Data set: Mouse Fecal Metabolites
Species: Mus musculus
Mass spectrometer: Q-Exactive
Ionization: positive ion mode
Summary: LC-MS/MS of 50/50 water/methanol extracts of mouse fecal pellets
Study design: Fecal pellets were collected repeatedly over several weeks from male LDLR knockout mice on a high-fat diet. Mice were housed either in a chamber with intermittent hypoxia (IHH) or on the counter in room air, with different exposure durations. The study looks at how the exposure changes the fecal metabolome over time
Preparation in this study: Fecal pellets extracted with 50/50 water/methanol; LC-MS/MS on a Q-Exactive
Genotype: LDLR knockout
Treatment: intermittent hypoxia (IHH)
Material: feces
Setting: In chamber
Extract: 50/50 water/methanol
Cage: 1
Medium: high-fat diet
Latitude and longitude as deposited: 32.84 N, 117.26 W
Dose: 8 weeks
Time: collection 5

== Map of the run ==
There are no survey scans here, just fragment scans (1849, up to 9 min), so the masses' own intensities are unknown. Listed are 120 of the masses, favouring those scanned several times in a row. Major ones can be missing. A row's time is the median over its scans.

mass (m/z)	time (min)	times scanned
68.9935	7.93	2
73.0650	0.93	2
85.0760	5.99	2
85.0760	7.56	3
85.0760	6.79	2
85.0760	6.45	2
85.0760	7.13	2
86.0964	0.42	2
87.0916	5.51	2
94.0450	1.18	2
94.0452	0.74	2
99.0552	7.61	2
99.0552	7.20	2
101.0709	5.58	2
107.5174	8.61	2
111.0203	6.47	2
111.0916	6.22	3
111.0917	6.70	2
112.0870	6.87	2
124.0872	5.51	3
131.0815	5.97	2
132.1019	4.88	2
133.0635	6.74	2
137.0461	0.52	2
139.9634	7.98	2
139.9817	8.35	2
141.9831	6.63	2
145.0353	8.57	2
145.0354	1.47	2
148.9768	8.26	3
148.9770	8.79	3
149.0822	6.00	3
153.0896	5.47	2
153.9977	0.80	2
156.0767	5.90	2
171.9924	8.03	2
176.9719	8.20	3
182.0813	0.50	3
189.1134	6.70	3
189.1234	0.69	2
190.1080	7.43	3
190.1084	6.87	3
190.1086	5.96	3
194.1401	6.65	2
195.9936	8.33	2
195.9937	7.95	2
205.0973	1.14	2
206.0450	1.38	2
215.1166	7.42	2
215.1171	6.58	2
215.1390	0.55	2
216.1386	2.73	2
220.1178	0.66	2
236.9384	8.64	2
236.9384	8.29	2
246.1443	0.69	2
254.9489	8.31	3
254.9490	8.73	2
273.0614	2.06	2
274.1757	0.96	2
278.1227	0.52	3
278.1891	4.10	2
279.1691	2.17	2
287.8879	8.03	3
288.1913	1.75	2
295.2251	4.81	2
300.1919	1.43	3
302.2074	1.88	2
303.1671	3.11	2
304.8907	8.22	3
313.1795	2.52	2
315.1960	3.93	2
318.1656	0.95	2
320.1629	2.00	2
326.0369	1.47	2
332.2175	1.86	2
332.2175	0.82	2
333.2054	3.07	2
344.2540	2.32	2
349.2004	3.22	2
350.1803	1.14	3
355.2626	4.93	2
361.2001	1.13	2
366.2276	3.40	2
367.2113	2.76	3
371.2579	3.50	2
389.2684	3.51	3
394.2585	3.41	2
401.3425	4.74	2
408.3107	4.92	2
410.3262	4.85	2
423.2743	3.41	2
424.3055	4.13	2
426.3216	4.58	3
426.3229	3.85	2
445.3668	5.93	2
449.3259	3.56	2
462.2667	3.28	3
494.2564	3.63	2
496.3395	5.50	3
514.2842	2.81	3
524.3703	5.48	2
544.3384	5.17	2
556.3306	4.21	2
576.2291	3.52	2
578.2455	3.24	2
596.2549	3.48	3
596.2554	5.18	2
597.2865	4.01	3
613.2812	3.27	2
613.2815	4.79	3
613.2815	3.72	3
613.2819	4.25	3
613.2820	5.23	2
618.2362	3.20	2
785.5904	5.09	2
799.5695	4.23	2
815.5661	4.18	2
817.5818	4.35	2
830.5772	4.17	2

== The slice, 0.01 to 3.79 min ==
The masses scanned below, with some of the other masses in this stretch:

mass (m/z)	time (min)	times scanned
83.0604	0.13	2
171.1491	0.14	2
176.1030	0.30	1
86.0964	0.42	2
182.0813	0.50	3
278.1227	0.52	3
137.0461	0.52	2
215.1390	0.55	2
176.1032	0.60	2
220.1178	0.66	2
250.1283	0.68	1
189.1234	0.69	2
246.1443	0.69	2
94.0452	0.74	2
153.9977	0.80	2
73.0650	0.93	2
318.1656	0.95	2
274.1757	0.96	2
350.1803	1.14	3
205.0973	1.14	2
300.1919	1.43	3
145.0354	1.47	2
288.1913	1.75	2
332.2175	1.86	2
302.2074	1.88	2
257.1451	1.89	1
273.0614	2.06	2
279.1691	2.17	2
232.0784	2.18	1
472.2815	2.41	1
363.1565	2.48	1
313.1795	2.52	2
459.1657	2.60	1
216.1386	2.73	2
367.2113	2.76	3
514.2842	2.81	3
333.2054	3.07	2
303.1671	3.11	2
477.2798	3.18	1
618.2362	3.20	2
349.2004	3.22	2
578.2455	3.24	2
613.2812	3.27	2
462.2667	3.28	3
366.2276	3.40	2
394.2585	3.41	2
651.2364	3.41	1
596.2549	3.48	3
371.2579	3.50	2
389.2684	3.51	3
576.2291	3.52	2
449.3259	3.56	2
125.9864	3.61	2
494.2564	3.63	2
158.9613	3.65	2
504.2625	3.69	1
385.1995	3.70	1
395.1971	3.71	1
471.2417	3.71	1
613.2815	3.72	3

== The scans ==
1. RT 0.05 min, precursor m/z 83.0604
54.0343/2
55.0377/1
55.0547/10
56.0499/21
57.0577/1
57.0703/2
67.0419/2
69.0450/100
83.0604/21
Likely formula C4H6N2 ([M+H]+, ion C4H7N2+).
Peak formulas, by exact mass: 83.0604 precursor | 69.0450 C3H5N2+ (CH2 lost) | 56.0499 C3H6N+ (HCN lost)

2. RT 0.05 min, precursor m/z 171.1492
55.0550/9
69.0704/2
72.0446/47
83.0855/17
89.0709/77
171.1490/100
Likely formula C9H18N2O ([M+H]+, ion C9H19N2O+).
Structure candidates for C9H18N2O [M+H]+, most likely first: 14% 3-Cyclohexyl-1,1-dimethylurea, CN(C)C(=O)NC1CCCCC1 | 86% none of these
Peak formulas, by exact mass: 171.1490 precursor | 89.0709 C3H9N2O+ (C6H10 lost) | 83.0855 C6H11+ (C3H8N2O lost) | 72.0446 C3H6NO+ (C6H13N lost) | 55.0550 C4H7+

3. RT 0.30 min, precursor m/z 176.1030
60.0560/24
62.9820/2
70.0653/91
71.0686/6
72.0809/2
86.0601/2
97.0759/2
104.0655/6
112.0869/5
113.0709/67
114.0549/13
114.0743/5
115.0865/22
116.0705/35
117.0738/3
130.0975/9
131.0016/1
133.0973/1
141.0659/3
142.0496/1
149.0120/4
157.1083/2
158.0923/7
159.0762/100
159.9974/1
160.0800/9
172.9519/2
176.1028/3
[M+H]+, C6H13N3O3, NC(=O)NCCCC(N)C(=O)O, Citrulline [level 2]. Compound class: Organic acids and derivatives > Carboxylic acids and derivatives.
Peak formulas, by exact mass: 176.1028 precursor | 159.0762 C6H11N2O3+ (NH3 lost) | 141.0659 C6H9N2O2+ (H2O + NH3 lost) | 133.0973 C5H13N2O2+ (HNCO lost) | 130.0975 C5H12N3O+ (CH2O2 lost) | 116.0705 C5H10NO2+ (piece *CCCC(N)C(=O)O) | 115.0865 C5H11N2O+ (CH3NO2 lost) | 114.0549 C5H8NO2+ (CH6N2O lost) | 113.0709 C5H9N2O+ (CH5NO2 lost) | 97.0759 C5H9N2+ (CH5NO3 lost) | 86.0601 C4H8NO+ (C2H6N2O2 lost) | 70.0653 C4H8N+

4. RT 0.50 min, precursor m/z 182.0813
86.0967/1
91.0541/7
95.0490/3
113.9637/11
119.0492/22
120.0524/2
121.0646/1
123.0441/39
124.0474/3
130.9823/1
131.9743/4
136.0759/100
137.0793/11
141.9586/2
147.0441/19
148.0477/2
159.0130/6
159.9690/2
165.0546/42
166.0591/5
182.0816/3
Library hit: Tyrosine; C9H11NO3; [M+H]+; NC(Cc1ccc(O)cc1)C(=O)O. Compound class: Organic acids and derivatives > Carboxylic acids and derivatives.
Peak formulas, by exact mass: 182.0816 precursor | 165.0546 C9H9O3+ (NH3 lost) | 147.0441 C9H7O2+ (H2O + NH3 lost) | 136.0759 C8H10NO+ (CH2O2 lost) | 123.0441 C7H7O2+ (C2H5NO lost) | 121.0646 C8H9O+ (CH3NO2 lost) | 119.0492 C8H7O+ (CH5NO2 lost) | 95.0490 C6H7O+ (C3H5NO2 lost) | 91.0541 C7H7+ (C2H5NO3 lost)

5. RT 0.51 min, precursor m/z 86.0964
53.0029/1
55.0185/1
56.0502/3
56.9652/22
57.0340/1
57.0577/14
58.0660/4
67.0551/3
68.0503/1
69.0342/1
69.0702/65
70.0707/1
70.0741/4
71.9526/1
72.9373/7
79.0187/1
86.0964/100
Composition C5H12N+; not identified further.
Structure candidates, most likely first: 5% 1-amino-2-methylbutan-2-ol, CCC(C)(O)CN as [M+H-H2O]+ | 5% 2-methylbutan-1-imine, CCC(C)C=N as [M+H]+ | 90% none of these
Peak formulas, by exact mass: 86.0964 precursor | 69.0702 C5H9+ (NH3 lost) | 58.0660 C3H8N+ (C2H4 lost) | 56.0502 C3H6N+ (C2H6 lost)

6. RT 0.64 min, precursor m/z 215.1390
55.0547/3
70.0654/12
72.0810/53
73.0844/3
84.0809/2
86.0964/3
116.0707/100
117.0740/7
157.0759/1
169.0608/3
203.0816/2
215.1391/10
Valylproline, C10H18N2O3, [M+H]+, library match (level 2). SMILES CC(C)C(N)C(=O)N1CCCC1C(=O)O. Class: Carboxylic acids and derivatives.
Peak formulas, by exact mass: 215.1391 precursor | 116.0707 C5H10NO2+ (piece *N1CCCC1C(=O)O) | 86.0964 C5H12N+ | 84.0809 C5H10N+ | 72.0810 C4H10N+ valine immonium | 70.0654 C4H8N+ pyrrolinium (proline/pyrrolidine immonium) | 55.0547 C4H7+

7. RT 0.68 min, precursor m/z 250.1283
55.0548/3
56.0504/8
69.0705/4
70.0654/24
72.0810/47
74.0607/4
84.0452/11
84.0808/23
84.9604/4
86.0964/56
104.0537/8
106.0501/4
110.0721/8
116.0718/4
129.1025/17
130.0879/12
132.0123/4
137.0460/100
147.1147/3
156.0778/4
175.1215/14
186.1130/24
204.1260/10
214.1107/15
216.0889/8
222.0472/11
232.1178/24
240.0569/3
Composition C10H20NO6+; not identified further.
Peak formulas, by exact mass: 232.1178 C10H18NO5+ (H2O lost) | 186.1130 C9H16NO3+ (CH2O2 + H2O lost) | 137.0460 C7H7NO2+• | 106.0501 C3H8NO3+ | 86.0964 C5H12N+ | 84.0808 C5H10N+ | 84.0452 C4H6NO+ | 74.0607 C3H8NO+ | 72.0810 C4H10N+ | 70.0654 C4H8N+ | 69.0705 C5H9+ | 56.0504 C3H6N+

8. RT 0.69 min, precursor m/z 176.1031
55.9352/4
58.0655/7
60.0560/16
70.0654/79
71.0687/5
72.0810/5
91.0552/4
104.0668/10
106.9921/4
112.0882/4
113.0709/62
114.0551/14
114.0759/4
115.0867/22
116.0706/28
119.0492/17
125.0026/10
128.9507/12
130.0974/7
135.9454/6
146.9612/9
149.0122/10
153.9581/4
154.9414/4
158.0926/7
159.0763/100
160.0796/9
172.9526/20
C6H13N3O3, [M+H]+: Citrulline or an isomer (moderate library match). C(CCNC(N)=O)C(N)C(=O)O. Belongs to Organic acids and derivatives / Carboxylic acids and derivatives.
Peak formulas, by exact mass: 159.0763 C6H11N2O3+ (NH3 lost) | 130.0974 C5H12N3O+ (CH2O2 lost) | 116.0706 C5H10NO2+ (CH4N2O lost) | 115.0867 C5H11N2O+ (CH3NO2 lost) | 114.0551 C5H8NO2+ (CH6N2O lost) | 113.0709 C5H9N2O+ (CH5NO2 lost) | 70.0654 C4H8N+

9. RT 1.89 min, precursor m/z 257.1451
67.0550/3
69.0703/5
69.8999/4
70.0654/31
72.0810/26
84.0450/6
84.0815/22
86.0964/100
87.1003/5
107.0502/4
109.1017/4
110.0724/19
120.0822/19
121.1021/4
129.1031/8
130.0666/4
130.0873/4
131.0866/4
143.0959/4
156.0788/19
By mass alone: 129.1031 C6H13N2O+, 84.0815 C5H10N+, 84.0450 C4H6NO+, 72.0810 C4H10N+, 70.0654 C4H8N+. Often a marker: 84.0815 (lysine or pipecolate immonium), 70.0654 (proline immonium); isomers are possible. No formula scored well. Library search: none.

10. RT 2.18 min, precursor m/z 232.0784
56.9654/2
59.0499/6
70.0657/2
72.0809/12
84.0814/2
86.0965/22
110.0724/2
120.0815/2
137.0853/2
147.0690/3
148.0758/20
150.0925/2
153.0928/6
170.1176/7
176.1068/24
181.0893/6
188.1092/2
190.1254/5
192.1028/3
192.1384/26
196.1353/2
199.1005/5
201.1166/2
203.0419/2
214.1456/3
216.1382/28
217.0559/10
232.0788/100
By mass alone: 120.0815 C8H10N+, 72.0809 C4H10N+, 70.0657 C4H8N+, 59.0499 C3H7O+. No formula scored well. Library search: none.

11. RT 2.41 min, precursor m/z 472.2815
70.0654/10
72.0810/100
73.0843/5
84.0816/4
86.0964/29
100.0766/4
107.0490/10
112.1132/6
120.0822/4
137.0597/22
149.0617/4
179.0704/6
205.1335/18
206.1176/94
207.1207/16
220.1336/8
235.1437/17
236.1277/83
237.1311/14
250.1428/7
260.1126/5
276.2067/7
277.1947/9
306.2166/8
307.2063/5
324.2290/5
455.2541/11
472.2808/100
Likely formula C26H37N3O5 ([M+H]+, ion C26H38N3O5+). Likely class: Phenols.
Structure candidates for C26H37N3O5 [M+H]+, most likely first: 12% COc1cc(CCC(=O)NCCCN(CCCCN)C(=O)CCc2ccc(O)cc2)ccc1O (in silico) | 5% COc1cc(CCC(=O)N(CCCCN)CCCNC(=O)CCc2ccc(O)cc2)ccc1O (in silico) | 83% none of these
Peak formulas, by exact mass: 472.2808 precursor | 455.2541 C26H35N2O5+ (NH3 lost) | 324.2290 C17H30N3O3+ | 307.2063 C22H27O+ | 306.2166 C17H28N3O2+ | 277.1947 C21H25+ | 276.2067 C16H26N3O+ | 250.1428 C14H20NO3+ | 236.1277 C13H18NO3+ | 235.1437 C13H19N2O2+ | 220.1336 C13H18NO2+ | 206.1176 C12H16NO2+ | 205.1335 C12H17N2O+ | 179.0704 C10H11O3+ | 137.0597 C8H9O2+ | 112.1132 C7H14N+ | 107.0490 C7H7O+ | 100.0766 C5H10NO+ | 86.0964 C5H12N+ | 84.0816 C5H10N+ | 72.0810 C4H10N+ | 70.0654 C4H8N+

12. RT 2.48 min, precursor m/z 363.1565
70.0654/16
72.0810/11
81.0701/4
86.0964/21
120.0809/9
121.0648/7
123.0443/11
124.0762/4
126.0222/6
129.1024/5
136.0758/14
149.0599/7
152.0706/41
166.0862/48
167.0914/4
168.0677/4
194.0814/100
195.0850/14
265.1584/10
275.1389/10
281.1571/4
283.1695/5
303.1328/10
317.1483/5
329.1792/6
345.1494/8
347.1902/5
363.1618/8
Likely formula C18H22N2O6 ([M+H]+, ion C18H23N2O6+).
Peak formulas, by exact mass: 317.1483 C17H21N2O4+ (CH2O2 lost) | 303.1328 C16H19N2O4+ (C2H4O2 lost) | 275.1389 C15H19N2O3+ (C3H4O3 lost) | 194.0814 C10H12NO3+ | 166.0862 C9H12NO2+ | 152.0706 C8H10NO2+ | 149.0599 C9H9O2+ | 136.0758 C8H10NO+ | 129.1024 C6H13N2O+ | 124.0762 C7H10NO+ | 123.0443 C7H7O2+ | 121.0648 C8H9O+ | 120.0809 C8H10N+ | 86.0964 C5H12N+ | 81.0701 C6H9+ | 72.0810 C4H10N+ | 70.0654 C4H8N+

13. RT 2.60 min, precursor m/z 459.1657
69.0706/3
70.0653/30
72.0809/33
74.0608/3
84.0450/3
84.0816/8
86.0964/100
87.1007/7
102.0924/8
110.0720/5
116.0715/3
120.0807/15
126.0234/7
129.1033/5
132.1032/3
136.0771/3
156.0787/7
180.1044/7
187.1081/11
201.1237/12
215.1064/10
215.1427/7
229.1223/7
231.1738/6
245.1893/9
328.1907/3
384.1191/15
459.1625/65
By mass alone: 120.0807 C8H10N+, 102.0924 C5H12NO+, 86.0964 C5H12N+, 84.0816 C5H10N+, 72.0809 C4H10N+, 70.0653 C4H8N+. Often a marker: 86.0964 (leucine or isoleucine immonium), 70.0653 (proline immonium); isomers are possible. No formula scored well. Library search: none.

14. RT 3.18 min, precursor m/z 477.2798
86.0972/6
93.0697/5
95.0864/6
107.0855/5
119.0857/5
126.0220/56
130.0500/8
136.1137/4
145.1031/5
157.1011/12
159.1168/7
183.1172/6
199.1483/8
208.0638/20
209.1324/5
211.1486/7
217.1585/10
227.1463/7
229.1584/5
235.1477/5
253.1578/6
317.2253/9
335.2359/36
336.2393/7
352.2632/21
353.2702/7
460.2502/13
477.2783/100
Formula only (level 4): ion C26H41N2O4S+; adduct uncertain.
Peak formulas, by exact mass: 477.2783 precursor | 460.2502 C26H38NO4S+ (NH3 lost) | 353.2702 C21H37O4+ | 352.2632 C24H34NO+ | 229.1584 C16H21O+ | 227.1463 C13H23OS+ | 217.1585 C15H21O+ | 211.1486 C16H19+ | 208.0638 C7H14NO4S+ | 199.1483 C15H19+ | 183.1172 C14H15+ | 159.1168 C12H15+ | 157.1011 C12H13+ | 130.0500 C5H8NO3+ | 126.0220 C2H8NO3S+ | 119.0857 C9H11+ | 107.0855 C8H11+ | 95.0864 C7H11+ | 93.0697 C7H9+ | 86.0972 C5H12N+

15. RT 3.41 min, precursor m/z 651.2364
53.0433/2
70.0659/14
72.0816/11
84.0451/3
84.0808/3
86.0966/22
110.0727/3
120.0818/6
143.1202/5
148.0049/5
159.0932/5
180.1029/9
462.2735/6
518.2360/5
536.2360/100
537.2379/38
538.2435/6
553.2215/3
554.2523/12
Ion formula probably C26H48KN2O10S2+. This ion alone may not settle the call.
Peak formulas, by exact mass: 536.2360 C24H42NO8S2+ | 180.1029 C10H14NO2+ | 120.0818 C8H10N+ | 86.0966 C5H12N+ | 72.0816 C4H10N+ | 70.0659 C4H8N+

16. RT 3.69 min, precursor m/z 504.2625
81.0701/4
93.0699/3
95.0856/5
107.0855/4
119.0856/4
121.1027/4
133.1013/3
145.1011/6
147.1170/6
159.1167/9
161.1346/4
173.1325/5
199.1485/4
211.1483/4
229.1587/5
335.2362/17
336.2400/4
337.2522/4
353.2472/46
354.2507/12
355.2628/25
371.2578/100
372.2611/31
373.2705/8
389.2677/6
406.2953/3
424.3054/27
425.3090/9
Ion formula probably C24H42NO8S+.

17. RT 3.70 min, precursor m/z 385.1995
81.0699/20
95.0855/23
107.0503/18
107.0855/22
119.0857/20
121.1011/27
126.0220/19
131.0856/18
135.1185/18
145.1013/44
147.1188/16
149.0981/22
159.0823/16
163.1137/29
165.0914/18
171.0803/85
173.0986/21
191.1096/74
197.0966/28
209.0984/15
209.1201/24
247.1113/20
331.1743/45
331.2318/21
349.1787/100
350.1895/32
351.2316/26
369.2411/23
Ion formula probably C23H29O5+.

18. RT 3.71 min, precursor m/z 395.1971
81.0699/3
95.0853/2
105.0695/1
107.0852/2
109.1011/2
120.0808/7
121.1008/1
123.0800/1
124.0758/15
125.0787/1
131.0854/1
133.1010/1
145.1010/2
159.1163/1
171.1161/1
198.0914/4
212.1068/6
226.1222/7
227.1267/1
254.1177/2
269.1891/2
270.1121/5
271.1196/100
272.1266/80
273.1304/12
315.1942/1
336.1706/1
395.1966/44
Ion formula probably C23H27N2O4+.
Peak formulas, by exact mass: 395.1966 precursor | 272.1266 C16H18NO3+ | 271.1196 C16H17NO3+• | 270.1121 C16H16NO3+ | 226.1222 C15H16NO+ | 212.1068 C14H14NO+ | 198.0914 C13H12NO+ | 124.0758 C7H10NO+ | 120.0808 C8H10N+

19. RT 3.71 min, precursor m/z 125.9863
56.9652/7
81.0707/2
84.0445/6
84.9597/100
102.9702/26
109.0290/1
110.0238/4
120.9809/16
Probably not a sample metabolite as such: calcium adduct ion, CaC3H4NO2+.

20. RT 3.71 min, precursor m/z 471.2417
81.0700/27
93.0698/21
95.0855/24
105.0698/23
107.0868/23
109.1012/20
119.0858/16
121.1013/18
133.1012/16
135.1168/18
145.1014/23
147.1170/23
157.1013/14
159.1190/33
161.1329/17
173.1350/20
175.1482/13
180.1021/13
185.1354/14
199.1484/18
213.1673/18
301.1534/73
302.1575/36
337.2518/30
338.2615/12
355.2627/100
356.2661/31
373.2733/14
Ion formula probably C24H39O7S+. Likely class: Steroids and steroid derivatives.
Peak formulas, by exact mass: 373.2733 C24H37O3+ (H2O4S lost) | 213.1673 C13H25S+ | 199.1484 C15H19+ | 185.1354 C11H21S+ | 175.1482 C13H19+ | 173.1350 C10H21S+ | 161.1329 C12H17+ | 157.1013 C12H13+ | 147.1170 C11H15+ | 145.1014 C11H13+ | 135.1168 C10H15+ | 133.1012 C10H13+ | 121.1013 C9H13+ | 119.0858 C9H11+ | 109.1012 C8H13+ | 105.0698 C8H9+ | 95.0855 C7H11+ | 93.0698 C7H9+ | 81.0700 C6H9+

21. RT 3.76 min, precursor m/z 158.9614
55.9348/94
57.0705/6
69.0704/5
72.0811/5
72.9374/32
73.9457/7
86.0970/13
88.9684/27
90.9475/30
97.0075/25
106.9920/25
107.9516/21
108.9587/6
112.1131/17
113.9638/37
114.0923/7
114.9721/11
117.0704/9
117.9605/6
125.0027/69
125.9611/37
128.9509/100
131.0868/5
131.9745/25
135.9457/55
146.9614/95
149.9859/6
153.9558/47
Likely salt cluster ion.

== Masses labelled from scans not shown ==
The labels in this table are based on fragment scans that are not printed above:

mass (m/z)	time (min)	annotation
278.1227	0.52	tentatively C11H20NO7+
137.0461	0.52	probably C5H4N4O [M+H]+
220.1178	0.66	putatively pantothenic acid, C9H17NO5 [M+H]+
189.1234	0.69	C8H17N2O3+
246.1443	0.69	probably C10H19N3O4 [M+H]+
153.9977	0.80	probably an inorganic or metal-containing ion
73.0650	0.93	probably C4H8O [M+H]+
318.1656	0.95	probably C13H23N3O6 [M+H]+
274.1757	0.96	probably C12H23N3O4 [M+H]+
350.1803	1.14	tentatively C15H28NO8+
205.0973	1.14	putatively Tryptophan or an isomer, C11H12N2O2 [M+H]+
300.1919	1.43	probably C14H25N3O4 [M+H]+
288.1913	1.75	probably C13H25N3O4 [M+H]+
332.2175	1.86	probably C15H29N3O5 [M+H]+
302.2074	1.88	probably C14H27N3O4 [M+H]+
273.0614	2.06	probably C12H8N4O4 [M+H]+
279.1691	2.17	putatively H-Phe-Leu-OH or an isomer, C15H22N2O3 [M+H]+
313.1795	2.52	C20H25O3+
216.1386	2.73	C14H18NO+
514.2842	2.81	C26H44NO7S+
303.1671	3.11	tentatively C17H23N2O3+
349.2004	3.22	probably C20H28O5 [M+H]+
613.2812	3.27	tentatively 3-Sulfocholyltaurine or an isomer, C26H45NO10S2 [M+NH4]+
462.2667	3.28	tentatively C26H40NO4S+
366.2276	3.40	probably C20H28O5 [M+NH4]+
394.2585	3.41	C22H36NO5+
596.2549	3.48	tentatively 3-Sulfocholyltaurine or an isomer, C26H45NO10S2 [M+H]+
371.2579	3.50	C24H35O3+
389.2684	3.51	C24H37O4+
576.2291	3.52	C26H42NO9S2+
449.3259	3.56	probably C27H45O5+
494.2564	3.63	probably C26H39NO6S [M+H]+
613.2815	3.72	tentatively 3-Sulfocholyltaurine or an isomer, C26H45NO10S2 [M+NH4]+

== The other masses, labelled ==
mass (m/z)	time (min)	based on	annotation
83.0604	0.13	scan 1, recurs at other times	probably C4H6N2 [M+H]+ (perhaps background, or a peak's tail)
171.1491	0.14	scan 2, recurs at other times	probably C9H18N2O [M+H]+ (perhaps background, or a peak's tail)
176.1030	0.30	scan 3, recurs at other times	putatively Citrulline, C6H13N3O3 [M+H]+ (perhaps background, or a peak's tail)
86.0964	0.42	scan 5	C5H12N+
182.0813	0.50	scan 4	putatively Tyrosine, C9H11NO3 [M+H]+
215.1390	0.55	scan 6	putatively Valylproline, C10H18N2O3 [M+H]+
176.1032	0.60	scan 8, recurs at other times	tentatively Citrulline or an isomer, C6H13N3O3 [M+H]+ (perhaps background, or a peak's tail)
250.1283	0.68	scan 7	C10H20NO6+
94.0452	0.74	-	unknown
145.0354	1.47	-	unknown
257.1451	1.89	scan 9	unknown
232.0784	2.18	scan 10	unknown
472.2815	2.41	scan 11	probably C26H37N3O5 [M+H]+
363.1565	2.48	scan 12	probably C18H22N2O6 [M+H]+
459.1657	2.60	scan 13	unknown
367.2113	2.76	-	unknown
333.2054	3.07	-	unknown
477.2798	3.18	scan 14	C26H41N2O4S+
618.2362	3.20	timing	probably [M+Na]+ of the molecule that gives 613.2812 (tentatively 3-Sulfocholyltaurine or an isomer)
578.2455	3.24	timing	probably [M+H-H2O]+ of the molecule that gives 613.2812 (tentatively 3-Sulfocholyltaurine or an isomer)
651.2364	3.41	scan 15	tentatively C26H48KN2O10S2+
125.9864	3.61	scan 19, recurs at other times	probably a calcium adduct ion (perhaps background, or a peak's tail)
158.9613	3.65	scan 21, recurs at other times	probably a salt cluster ion (perhaps background, or a peak's tail)
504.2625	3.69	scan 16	tentatively C24H42NO8S+
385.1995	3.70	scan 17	tentatively C23H29O5+
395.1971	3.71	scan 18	tentatively C23H27N2O4+
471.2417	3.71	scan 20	tentatively C24H39O7S+

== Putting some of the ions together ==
- At 3.27 min, 3 masses probably come from one molecule, tentatively 3-Sulfocholyltaurine or an isomer (C26H45NO10S2): 613.2812 [M+NH4]+, 618.2362 [M+Na]+ and 578.2455 [M+H-H2O]+.